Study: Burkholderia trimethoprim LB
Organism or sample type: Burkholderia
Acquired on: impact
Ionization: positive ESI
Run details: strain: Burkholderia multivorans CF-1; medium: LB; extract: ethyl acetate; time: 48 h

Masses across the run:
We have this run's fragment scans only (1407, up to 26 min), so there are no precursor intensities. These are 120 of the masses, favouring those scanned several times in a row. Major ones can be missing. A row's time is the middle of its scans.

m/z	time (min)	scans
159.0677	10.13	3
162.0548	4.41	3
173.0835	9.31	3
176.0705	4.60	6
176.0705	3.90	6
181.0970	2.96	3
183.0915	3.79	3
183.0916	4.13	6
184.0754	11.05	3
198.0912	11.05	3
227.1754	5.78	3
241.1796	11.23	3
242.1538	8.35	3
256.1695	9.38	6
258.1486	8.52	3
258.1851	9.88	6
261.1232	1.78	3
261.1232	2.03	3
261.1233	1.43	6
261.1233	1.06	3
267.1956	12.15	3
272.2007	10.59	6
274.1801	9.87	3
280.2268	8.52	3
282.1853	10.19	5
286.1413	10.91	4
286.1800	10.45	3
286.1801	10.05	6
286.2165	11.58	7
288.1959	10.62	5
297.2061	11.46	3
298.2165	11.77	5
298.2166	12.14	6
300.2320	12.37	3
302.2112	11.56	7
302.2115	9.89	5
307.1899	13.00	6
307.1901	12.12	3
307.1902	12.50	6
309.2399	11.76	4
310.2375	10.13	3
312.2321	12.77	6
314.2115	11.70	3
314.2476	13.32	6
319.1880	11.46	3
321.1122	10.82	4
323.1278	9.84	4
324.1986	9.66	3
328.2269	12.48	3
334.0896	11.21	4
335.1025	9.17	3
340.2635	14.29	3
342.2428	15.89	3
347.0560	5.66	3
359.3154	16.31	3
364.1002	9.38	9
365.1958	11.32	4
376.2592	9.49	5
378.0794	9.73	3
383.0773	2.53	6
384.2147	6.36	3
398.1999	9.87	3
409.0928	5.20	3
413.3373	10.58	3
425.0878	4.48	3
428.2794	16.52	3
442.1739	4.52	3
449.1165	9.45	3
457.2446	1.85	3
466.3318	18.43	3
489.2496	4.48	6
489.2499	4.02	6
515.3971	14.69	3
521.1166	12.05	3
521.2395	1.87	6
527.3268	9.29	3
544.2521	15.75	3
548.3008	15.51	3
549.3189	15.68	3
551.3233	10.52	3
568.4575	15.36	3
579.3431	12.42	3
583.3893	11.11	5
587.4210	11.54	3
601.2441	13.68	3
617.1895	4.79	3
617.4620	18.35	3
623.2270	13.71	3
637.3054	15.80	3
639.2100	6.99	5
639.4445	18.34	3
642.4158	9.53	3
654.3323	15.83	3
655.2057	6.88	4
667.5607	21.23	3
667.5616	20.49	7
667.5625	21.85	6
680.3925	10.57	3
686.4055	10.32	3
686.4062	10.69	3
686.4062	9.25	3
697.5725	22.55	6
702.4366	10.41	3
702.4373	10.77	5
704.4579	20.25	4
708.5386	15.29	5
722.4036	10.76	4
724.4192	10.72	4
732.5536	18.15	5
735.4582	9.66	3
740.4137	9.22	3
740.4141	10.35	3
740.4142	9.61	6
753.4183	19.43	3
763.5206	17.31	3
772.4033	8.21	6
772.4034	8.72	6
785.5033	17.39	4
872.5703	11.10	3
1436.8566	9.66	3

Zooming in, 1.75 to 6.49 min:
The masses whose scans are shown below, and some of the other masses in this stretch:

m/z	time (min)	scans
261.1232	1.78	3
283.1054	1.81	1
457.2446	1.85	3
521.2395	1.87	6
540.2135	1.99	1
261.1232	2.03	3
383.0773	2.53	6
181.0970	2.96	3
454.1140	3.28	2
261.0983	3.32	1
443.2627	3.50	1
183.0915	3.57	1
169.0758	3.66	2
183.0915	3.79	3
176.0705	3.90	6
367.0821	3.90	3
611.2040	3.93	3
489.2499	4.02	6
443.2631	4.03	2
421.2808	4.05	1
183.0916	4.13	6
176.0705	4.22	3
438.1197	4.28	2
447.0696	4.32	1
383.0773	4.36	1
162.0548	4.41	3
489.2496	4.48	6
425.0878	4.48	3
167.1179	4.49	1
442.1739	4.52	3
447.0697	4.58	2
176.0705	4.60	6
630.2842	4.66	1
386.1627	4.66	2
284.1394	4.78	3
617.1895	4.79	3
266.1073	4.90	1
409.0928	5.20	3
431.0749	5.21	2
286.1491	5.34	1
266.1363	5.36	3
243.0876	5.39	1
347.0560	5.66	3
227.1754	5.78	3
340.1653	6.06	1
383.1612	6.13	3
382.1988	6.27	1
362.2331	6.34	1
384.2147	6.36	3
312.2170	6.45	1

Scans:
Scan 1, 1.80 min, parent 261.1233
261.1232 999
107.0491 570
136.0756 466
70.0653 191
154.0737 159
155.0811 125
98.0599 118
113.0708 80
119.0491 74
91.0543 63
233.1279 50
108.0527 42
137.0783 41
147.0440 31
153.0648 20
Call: Putatively cyclo(tyrosyl-prolyl) (C14H16N2O3, [M+H]+): O=C1C(Cc2ccc(O)cc2)N=C(O)C2CCCN12. (Carboxylic acids and derivatives).
Peak assignments:
- 70.0653: C4H8N+ pyrrolinium (proline/pyrrolidine immonium)
- 91.0543: C7H7+ benzyl/tropylium
- 98.0599: C5H8NO+
- 107.0491: C7H7O+ hydroxybenzyl
- 113.0708: C5H9N2O+
- 119.0491: C8H7O+
- 136.0756: C8H10NO+ tyrosine immonium
- 147.0440: C9H7O2+
- 153.0648: C7H9N2O2+
- 154.0737: C7H10N2O2+•
- 155.0811: C7H11N2O2+
- 233.1279: C13H17N2O2+
- 261.1232: C14H17N2O3+ (precursor)

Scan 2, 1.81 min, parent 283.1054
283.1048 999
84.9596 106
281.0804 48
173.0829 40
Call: Elutes with scan 1, and the two masses fit one molecule, C14H16N2O3, as [M+H]+ there and [M+Na]+ here. That would make the ion C14H16N2NaO3+.

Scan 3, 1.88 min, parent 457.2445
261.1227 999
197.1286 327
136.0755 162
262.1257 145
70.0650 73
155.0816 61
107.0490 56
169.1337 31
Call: [M+H]+ of C24H32N4O5; a weak lead is Mabetailiamide, CC(C)C1NC(=O)C2CCCN2C(=O)C(Cc2ccc(O)cc2)NC(=O)C2CCCN2C1=O or something close to it. (p = 0.60). Likely class: Carboxylic acids and derivatives.
Peak assignments:
- 70.0650: C4H8N+
- 107.0490: C7H7O+
- 136.0755: C8H10NO+
- 155.0816: C7H11N2O2+
- 197.1286: C10H17N2O2+
- 261.1227: C14H17N2O3+

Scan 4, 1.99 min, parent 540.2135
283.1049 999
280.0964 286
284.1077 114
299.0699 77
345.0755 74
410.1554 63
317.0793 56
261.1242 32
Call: Ranked ion formulas (unconfirmed): C26H35N3NaO6S+ 0.20.

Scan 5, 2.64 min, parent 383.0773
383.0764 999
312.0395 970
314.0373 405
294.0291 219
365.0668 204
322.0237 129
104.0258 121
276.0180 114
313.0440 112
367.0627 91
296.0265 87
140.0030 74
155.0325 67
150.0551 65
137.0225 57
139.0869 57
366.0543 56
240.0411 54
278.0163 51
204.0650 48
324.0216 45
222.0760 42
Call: [M+H]+ of C14H20Cl2N2O6, probably Bactobolin, CC(N)C(=O)NC1C2C(=C(O)CC(O)C2O)C(=O)OC1(C)C(Cl)Cl. (p = 0.71). Likely class: Benzopyrans.
Peak assignments:
- 104.0258: C4H7ClN+
- 137.0225: C7H5O3+
- 139.0869: C7H11N2O+
- 140.0030: C4H8Cl2N+
- 150.0551: C8H8NO2+
- 204.0650: C11H10NO3+
- 222.0760: C11H12NO4+
- 240.0411: C11H11ClNO3+
- 276.0180: C11H12Cl2NO3+
- 294.0291: C11H14Cl2NO4+
- 312.0395: C11H16Cl2NO5+
- 322.0237: C12H14Cl2NO5+
- 365.0668: C14H19Cl2N2O5+
- 383.0764: C14H21Cl2N2O6+ (precursor)
Possible structures for C14H20Cl2N2O6 [M+H]+ (probability):
- Bactobolin, CC(N)C(=O)NC1C2C(=C(O)CC(O)C2O)C(=O)OC1(C)C(Cl)Cl, p=0.71
- CC(N)C(=O)NC1C2C(=O)C(=O)C(O)C(O)C2COC1(C)C(Cl)Cl, p=0.03
- not listed, p=0.26

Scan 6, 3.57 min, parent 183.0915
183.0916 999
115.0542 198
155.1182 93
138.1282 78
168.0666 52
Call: [M+H]+ of C12H10N2; a weak lead is Harman, Cc1nccc2c1[nH]c1ccccc12 or something close to it.

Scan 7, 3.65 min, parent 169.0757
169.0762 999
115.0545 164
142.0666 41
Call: Tentatively Norharman, c1ccc2c(c1)[nH]c1cnccc12 (C11H8N2, [M+H]+). (p = 0.54). Likely class: Indoles and derivatives.
Peak assignments:
- 115.0545: C9H7+
- 169.0762: C11H9N2+ (precursor)
Possible structures for C11H8N2 [M+H]+ (probability):
- Norharman, c1ccc2c(c1)[nH]c1cnccc12, p=0.54
- 5-Carboline, c1ccc2c(c1)[nH]c1ccncc12, p=0.04
- not listed, p=0.42

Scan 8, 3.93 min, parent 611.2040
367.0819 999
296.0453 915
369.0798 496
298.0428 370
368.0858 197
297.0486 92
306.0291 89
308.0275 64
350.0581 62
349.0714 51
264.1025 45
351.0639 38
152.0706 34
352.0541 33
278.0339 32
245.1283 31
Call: Ranked ion formulas (unconfirmed): C22H35N4O16+ 0.08.

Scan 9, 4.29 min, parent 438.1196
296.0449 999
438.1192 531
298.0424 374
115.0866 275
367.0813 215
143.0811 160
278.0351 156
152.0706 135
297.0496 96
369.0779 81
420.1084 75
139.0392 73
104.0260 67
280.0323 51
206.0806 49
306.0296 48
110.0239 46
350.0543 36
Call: [M+H]+ of C17H25Cl2N3O6; a weak lead is Bactobolin D, CC(N)C(=O)NC(C)C(=O)NC1C2CC(O)CC(O)=C2C(=O)OC1(C)C(Cl)Cl or something close to it. (p = 0.63). Likely class: Carboxylic acids and derivatives.
Peak assignments:
- 104.0260: C4H7ClN+
- 110.0239: C5H4NO2+
- 115.0866: C5H11N2O+
- 139.0392: C7H7O3+
- 143.0811: C6H11N2O2+
- 152.0706: C8H10NO2+
- 206.0806: C11H12NO3+
- 278.0351: C11H14Cl2NO3+
- 280.0323: C8H11ClN3O6+
- 296.0449: C11H16Cl2NO4+
- 306.0296: C12H14Cl2NO4+
- 367.0813: C14H21Cl2N2O5+
- 420.1084: C17H24Cl2N3O5+
- 438.1192: C17H26Cl2N3O6+ (precursor)

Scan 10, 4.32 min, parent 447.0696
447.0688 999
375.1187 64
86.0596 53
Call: Best ion formula, uncertain: C16H22Cl2N2NaO7+. This ion alone may not settle the call.

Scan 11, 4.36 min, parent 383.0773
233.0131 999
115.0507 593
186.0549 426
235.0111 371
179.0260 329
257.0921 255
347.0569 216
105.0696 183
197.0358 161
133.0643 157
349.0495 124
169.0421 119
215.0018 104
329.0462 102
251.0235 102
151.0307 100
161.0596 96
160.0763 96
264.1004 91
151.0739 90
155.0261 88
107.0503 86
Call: Likely metal adduct ion. (p = 0.55)

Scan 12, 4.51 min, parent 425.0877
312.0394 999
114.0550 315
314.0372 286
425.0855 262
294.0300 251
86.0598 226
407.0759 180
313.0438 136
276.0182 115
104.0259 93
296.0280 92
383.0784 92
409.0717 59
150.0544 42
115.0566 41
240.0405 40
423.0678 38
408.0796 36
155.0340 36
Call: Tentatively CC(=O)NC(C)C(=O)NC1C2C(=C(O)CC(O)C2O)C(=O)OC1(C)C(Cl)Cl (C16H22Cl2N2O7, [M+H]+). (p = 0.57).
Peak assignments:
- 86.0598: C4H8NO+
- 104.0259: C4H7ClN+
- 114.0550: C5H8NO2+
- 150.0544: C8H8NO2+
- 276.0182: C11H12Cl2NO3+
- 294.0300: C11H14Cl2NO4+
- 312.0394: C11H16Cl2NO5+
- 407.0759: C16H21Cl2N2O6+
- 425.0855: C16H23Cl2N2O7+ (precursor)
Possible structures for C16H22Cl2N2O7 [M+H]+ (probability):
- CC(=O)NC(C)C(=O)NC1C2C(=C(O)CC(O)C2O)C(=O)OC1(C)C(Cl)Cl, p=0.57
- not listed, p=0.43

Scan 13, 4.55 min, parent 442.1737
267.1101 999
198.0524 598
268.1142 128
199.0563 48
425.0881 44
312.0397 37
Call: Ranked ion formulas (unconfirmed): C19H29N3O7P+ 0.42.

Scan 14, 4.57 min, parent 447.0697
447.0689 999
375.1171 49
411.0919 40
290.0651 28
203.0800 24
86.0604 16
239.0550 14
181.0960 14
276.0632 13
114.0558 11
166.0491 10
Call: Likely formula C16H22Cl2N2O7 ([M+Na]+, ion C16H22Cl2N2NaO7+). This ion alone may not settle the call. (p = 0.89).
Peak assignments:
- 86.0604: C4H8NO+
- 114.0558: C5H8NO2+
- 166.0491: C8H8NO3+
- 203.0800: C8H17ClNaO2+
- 411.0919: C16H21ClN2NaO7+
- 447.0689: C16H22Cl2N2NaO7+ (precursor)

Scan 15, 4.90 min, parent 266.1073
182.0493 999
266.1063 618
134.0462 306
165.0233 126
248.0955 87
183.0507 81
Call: [M+H]+ of C11H15N5OS, probably CSc1nc(NCC=C(C)CO)c2[nH]cnc2n1. (p = 0.73). Likely class: Imidazopyrimidines.
Peak assignments:
- 134.0462: C5H4N5+
- 165.0233: C6H5N4S+
- 182.0493: C6H8N5S+
- 248.0955: C11H14N5S+
- 266.1063: C11H16N5OS+ (precursor)
Possible structures for C11H15N5OS [M+H]+ (probability):
- CSc1nc(NCC=C(C)CO)c2[nH]cnc2n1, p=0.73
- not listed, p=0.27

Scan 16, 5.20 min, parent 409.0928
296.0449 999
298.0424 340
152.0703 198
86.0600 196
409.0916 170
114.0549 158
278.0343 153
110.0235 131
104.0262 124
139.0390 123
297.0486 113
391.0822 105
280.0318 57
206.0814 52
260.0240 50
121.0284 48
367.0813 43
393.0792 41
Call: Likely formula C16H22Cl2N2O6 ([M+H]+, ion C16H23Cl2N2O6+). (p = 0.88).
Peak assignments:
- 86.0600: C4H8NO+
- 104.0262: C4H7ClN+
- 110.0235: C5H4NO2+
- 114.0549: C5H8NO2+
- 121.0284: C7H5O2+
- 139.0390: C7H7O3+
- 152.0703: C8H10NO2+
- 206.0814: C11H12NO3+
- 260.0240: C11H12Cl2NO2+
- 278.0343: C11H14Cl2NO3+
- 296.0449: C11H16Cl2NO4+
- 367.0813: C14H21Cl2N2O5+
- 391.0822: C16H21Cl2N2O5+
- 409.0916: C16H23Cl2N2O6+ (precursor)
Possible structures for C16H22Cl2N2O6 [M+H]+ (probability):
- CC(=O)NC(C)C(=O)NC1C2CC(O)CC(O)=C2C(=O)OC1(C)C(Cl)Cl (in silico), p=0.18
- not listed, p=0.82

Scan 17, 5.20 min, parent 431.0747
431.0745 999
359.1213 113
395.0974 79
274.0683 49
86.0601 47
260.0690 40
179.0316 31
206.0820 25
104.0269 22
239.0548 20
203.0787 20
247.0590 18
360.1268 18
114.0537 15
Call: Comes out with scan 16, and the two masses fit one molecule, C16H22Cl2N2O6, as [M+H]+ there and [M+Na]+ here. So this ion is probably C16H22Cl2N2NaO6+.
Peak assignments:
- 86.0601: C4H8NO+
- 104.0269: C4H7ClN+
- 179.0316: C7H8NaO4+
- 203.0787: C9H12N2NaO2+
- 206.0820: C11H12NO3+
- 247.0590: C13H11O5+
- 274.0683: C12H13NNaO5+
- 395.0974: C16H21ClN2NaO6+
- 431.0745: C16H22Cl2N2NaO6+ (precursor)

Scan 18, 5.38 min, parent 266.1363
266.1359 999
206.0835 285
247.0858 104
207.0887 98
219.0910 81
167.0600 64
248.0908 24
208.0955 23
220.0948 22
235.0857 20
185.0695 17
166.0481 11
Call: Ion formula C12H21NNaO4+; adduct and structure open. This ion alone may not settle the call.

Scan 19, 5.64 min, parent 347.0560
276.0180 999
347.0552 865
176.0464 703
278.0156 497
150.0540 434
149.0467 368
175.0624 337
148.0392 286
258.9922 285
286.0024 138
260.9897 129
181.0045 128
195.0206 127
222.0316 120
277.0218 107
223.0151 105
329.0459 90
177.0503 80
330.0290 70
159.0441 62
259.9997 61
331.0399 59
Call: Likely formula C14H16Cl2N2O4 ([M+H]+, ion C14H17Cl2N2O4+). (p = 0.78).
Peak assignments:
- 148.0392: C8H6NO2+
- 149.0467: C5H10ClN2O+
- 150.0540: C8H8NO2+
- 159.0441: C10H7O2+
- 175.0624: C7H12ClN2O+
- 176.0464: C7H11ClNO2+
- 181.0045: C9H6ClO2+
- 195.0206: C10H8ClO2+
- 222.0316: C11H9ClNO2+
- 223.0151: C11H8ClO3+
- 258.9922: C11H9Cl2O3+
- 276.0180: C11H12Cl2NO3+
- 286.0024: C12H10Cl2NO3+
- 329.0459: C14H15Cl2N2O3+
- 330.0290: C14H14Cl2NO4+
- 347.0552: C14H17Cl2N2O4+ (precursor)
Possible structures for C14H16Cl2N2O4 [M+H]+ (probability):
- CC(N)C(=O)NC1c2cccc(O)c2C(=O)OC1(C)C(Cl)Cl, p=0.23
- not listed, p=0.77

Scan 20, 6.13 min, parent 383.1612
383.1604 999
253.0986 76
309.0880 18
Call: Best ion formula, uncertain: C16H28N2NaO5S+. (p = 0.63).
Peak assignments:
- 253.0986: C10H18N2NaO2S+
- 309.0880: C12H18N2NaO4S+
- 383.1604: C16H28N2NaO5S+ (precursor)
Possible structures for C16H28N2O5S [M+Na]+ (probability):
- CC(C)=CC(=O)SCCNC(=O)CCNC(=O)C(O)C(C)(C)CO, p=0.04
- CC=CCC(=O)N(CCC(=O)NCCS)C(=O)C(O)C(C)(C)CO, p=0.04
- CCC=CC(=O)SCCNC(=O)CCNC(=O)C(O)C(C)(C)CO (in silico), p=0.03
- not listed, p=0.89

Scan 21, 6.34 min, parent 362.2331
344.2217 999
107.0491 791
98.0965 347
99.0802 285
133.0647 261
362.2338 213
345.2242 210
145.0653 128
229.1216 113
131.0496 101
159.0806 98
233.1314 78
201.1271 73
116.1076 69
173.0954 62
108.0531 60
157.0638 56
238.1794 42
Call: Likely formula C21H31NO4 ([M+H]+, ion C21H32NO4+). (p = 0.70).
Peak assignments:
- 98.0965: C6H12N+
- 99.0802: C6H11O+
- 107.0491: C7H7O+
- 116.1076: C6H14NO+
- 131.0496: C9H7O+
- 133.0647: C9H9O+
- 145.0653: C10H9O+
- 157.0638: C11H9O+
- 159.0806: C11H11O+
- 173.0954: C12H13O+
- 201.1271: C14H17O+
- 229.1216: C15H17O2+
- 233.1314: C18H17+
- 238.1794: C14H24NO2+
- 344.2217: C21H30NO3+
- 362.2338: C21H32NO4+ (precursor)

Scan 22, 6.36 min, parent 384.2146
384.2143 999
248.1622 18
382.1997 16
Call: Appears at about the same time as scan 21, and together they fit one molecule, C21H31NO4, as [M+H]+ there and [M+Na]+ here. So this ion is probably C21H31NNaO4+.
Peak assignments:
- 248.1622: C13H23NNaO2+
- 384.2143: C21H31NNaO4+ (precursor)

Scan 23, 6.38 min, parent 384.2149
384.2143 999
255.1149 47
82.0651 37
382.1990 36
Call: Appears at about the same time as scan 21, and the two masses fit one molecule, C21H31NO4, as [M+H]+ there and [M+Na]+ here. That would make the ion C21H31NNaO4+.
Peak assignments:
- 82.0651: C5H8N+
- 384.2143: C21H31NNaO4+ (precursor)

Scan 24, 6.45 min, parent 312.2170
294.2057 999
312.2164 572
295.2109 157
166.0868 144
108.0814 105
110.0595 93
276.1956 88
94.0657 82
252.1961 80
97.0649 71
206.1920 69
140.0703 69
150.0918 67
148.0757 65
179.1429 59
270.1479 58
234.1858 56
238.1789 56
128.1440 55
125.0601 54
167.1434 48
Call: Ion formula C17H30NO4+; adduct and structure open. (p = 0.99).
Peak assignments:
- 94.0657: C6H8N+
- 97.0649: C6H9O+
- 108.0814: C7H10N+
- 110.0595: C6H8NO+
- 125.0601: C7H9O2+
- 128.1440: C8H18N+
- 140.0703: C7H10NO2+
- 148.0757: C9H10NO+
- 150.0918: C9H12NO+
- 166.0868: C9H12NO2+
- 167.1434: C11H19O+
- 179.1429: C12H19O+
- 234.1858: C15H24NO+
- 252.1961: C15H26NO2+
- 276.1956: C17H26NO2+
- 294.2057: C17H28NO3+
- 312.2164: C17H30NO4+ (precursor)

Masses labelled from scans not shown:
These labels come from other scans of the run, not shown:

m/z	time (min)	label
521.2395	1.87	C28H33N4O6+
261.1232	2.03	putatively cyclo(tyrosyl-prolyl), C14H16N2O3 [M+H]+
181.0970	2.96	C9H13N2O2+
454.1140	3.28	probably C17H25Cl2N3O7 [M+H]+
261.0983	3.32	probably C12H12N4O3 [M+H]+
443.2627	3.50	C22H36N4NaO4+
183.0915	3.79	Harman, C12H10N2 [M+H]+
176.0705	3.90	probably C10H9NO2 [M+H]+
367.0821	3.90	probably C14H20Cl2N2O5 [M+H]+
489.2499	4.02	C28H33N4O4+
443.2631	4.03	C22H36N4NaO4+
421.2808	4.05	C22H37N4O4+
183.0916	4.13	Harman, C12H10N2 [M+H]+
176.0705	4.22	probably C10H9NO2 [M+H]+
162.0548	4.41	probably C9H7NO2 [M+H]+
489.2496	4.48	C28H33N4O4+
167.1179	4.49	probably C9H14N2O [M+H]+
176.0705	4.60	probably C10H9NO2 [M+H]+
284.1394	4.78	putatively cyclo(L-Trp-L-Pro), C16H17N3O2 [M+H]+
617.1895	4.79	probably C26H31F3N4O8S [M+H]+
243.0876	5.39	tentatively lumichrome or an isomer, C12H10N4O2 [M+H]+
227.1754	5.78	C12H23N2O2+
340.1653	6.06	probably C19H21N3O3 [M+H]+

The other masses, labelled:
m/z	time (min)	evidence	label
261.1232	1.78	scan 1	putatively cyclo(tyrosyl-prolyl), C14H16N2O3 [M+H]+
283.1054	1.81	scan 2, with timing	probably [M+Na]+ of the molecule that gives 261.1232 (putatively cyclo(tyrosyl-prolyl))
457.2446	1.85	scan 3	tentatively Mabetailiamide or an isomer, C24H32N4O5 [M+H]+
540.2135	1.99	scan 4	unknown
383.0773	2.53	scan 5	likely Bactobolin, C14H20Cl2N2O6 [M+H]+
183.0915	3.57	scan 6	tentatively Harman or an isomer, C12H10N2 [M+H]+
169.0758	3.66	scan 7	tentatively Norharman, C11H8N2 [M+H]+
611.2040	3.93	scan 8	unknown
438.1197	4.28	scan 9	tentatively Bactobolin D or an isomer, C17H25Cl2N3O6 [M+H]+
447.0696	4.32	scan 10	tentatively C16H22Cl2N2NaO7+
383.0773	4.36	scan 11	probably a metal adduct ion
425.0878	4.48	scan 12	tentatively CC(=O)NC(C)C(=O)NC1C2C(=C(O)CC(O)C2O)C(=O)OC1(C)C(Cl)Cl, C16H22Cl2N2O7 [M+H]+
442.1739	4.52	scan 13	unknown
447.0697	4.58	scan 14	probably C16H22Cl2N2O7 [M+Na]+
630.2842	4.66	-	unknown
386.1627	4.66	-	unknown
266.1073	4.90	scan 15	likely CSc1nc(NCC=C(C)CO)c2[nH]cnc2n1, C11H15N5OS [M+H]+
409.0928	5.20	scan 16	probably C16H22Cl2N2O6 [M+H]+
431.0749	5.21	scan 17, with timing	probably [M+Na]+ of the molecule that gives 409.0928 (C16H22Cl2N2O6)
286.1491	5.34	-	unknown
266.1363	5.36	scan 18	probably C12H21NNaO4+
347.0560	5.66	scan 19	probably C14H16Cl2N2O4 [M+H]+
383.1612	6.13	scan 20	tentatively C16H28N2NaO5S+
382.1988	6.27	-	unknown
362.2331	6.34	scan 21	probably C21H31NO4 [M+H]+
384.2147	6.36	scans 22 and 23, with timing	probably [M+Na]+ of the molecule that gives 362.2331 (C21H31NO4)
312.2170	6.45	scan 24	C17H30NO4+

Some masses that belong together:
- At 1.78 min, 2 masses probably come from one molecule, putatively cyclo(tyrosyl-prolyl) (C14H16N2O3): 261.1232 [M+H]+ and 283.1054 [M+Na]+.
- At 5.20 min, 2 masses probably come from one molecule, C16H22Cl2N2O6: 409.0928 [M+H]+ and 431.0749 [M+Na]+.
- At 6.34 min, 2 masses probably come from one molecule, C21H31NO4: 362.2331 [M+H]+ and 384.2147 [M+Na]+.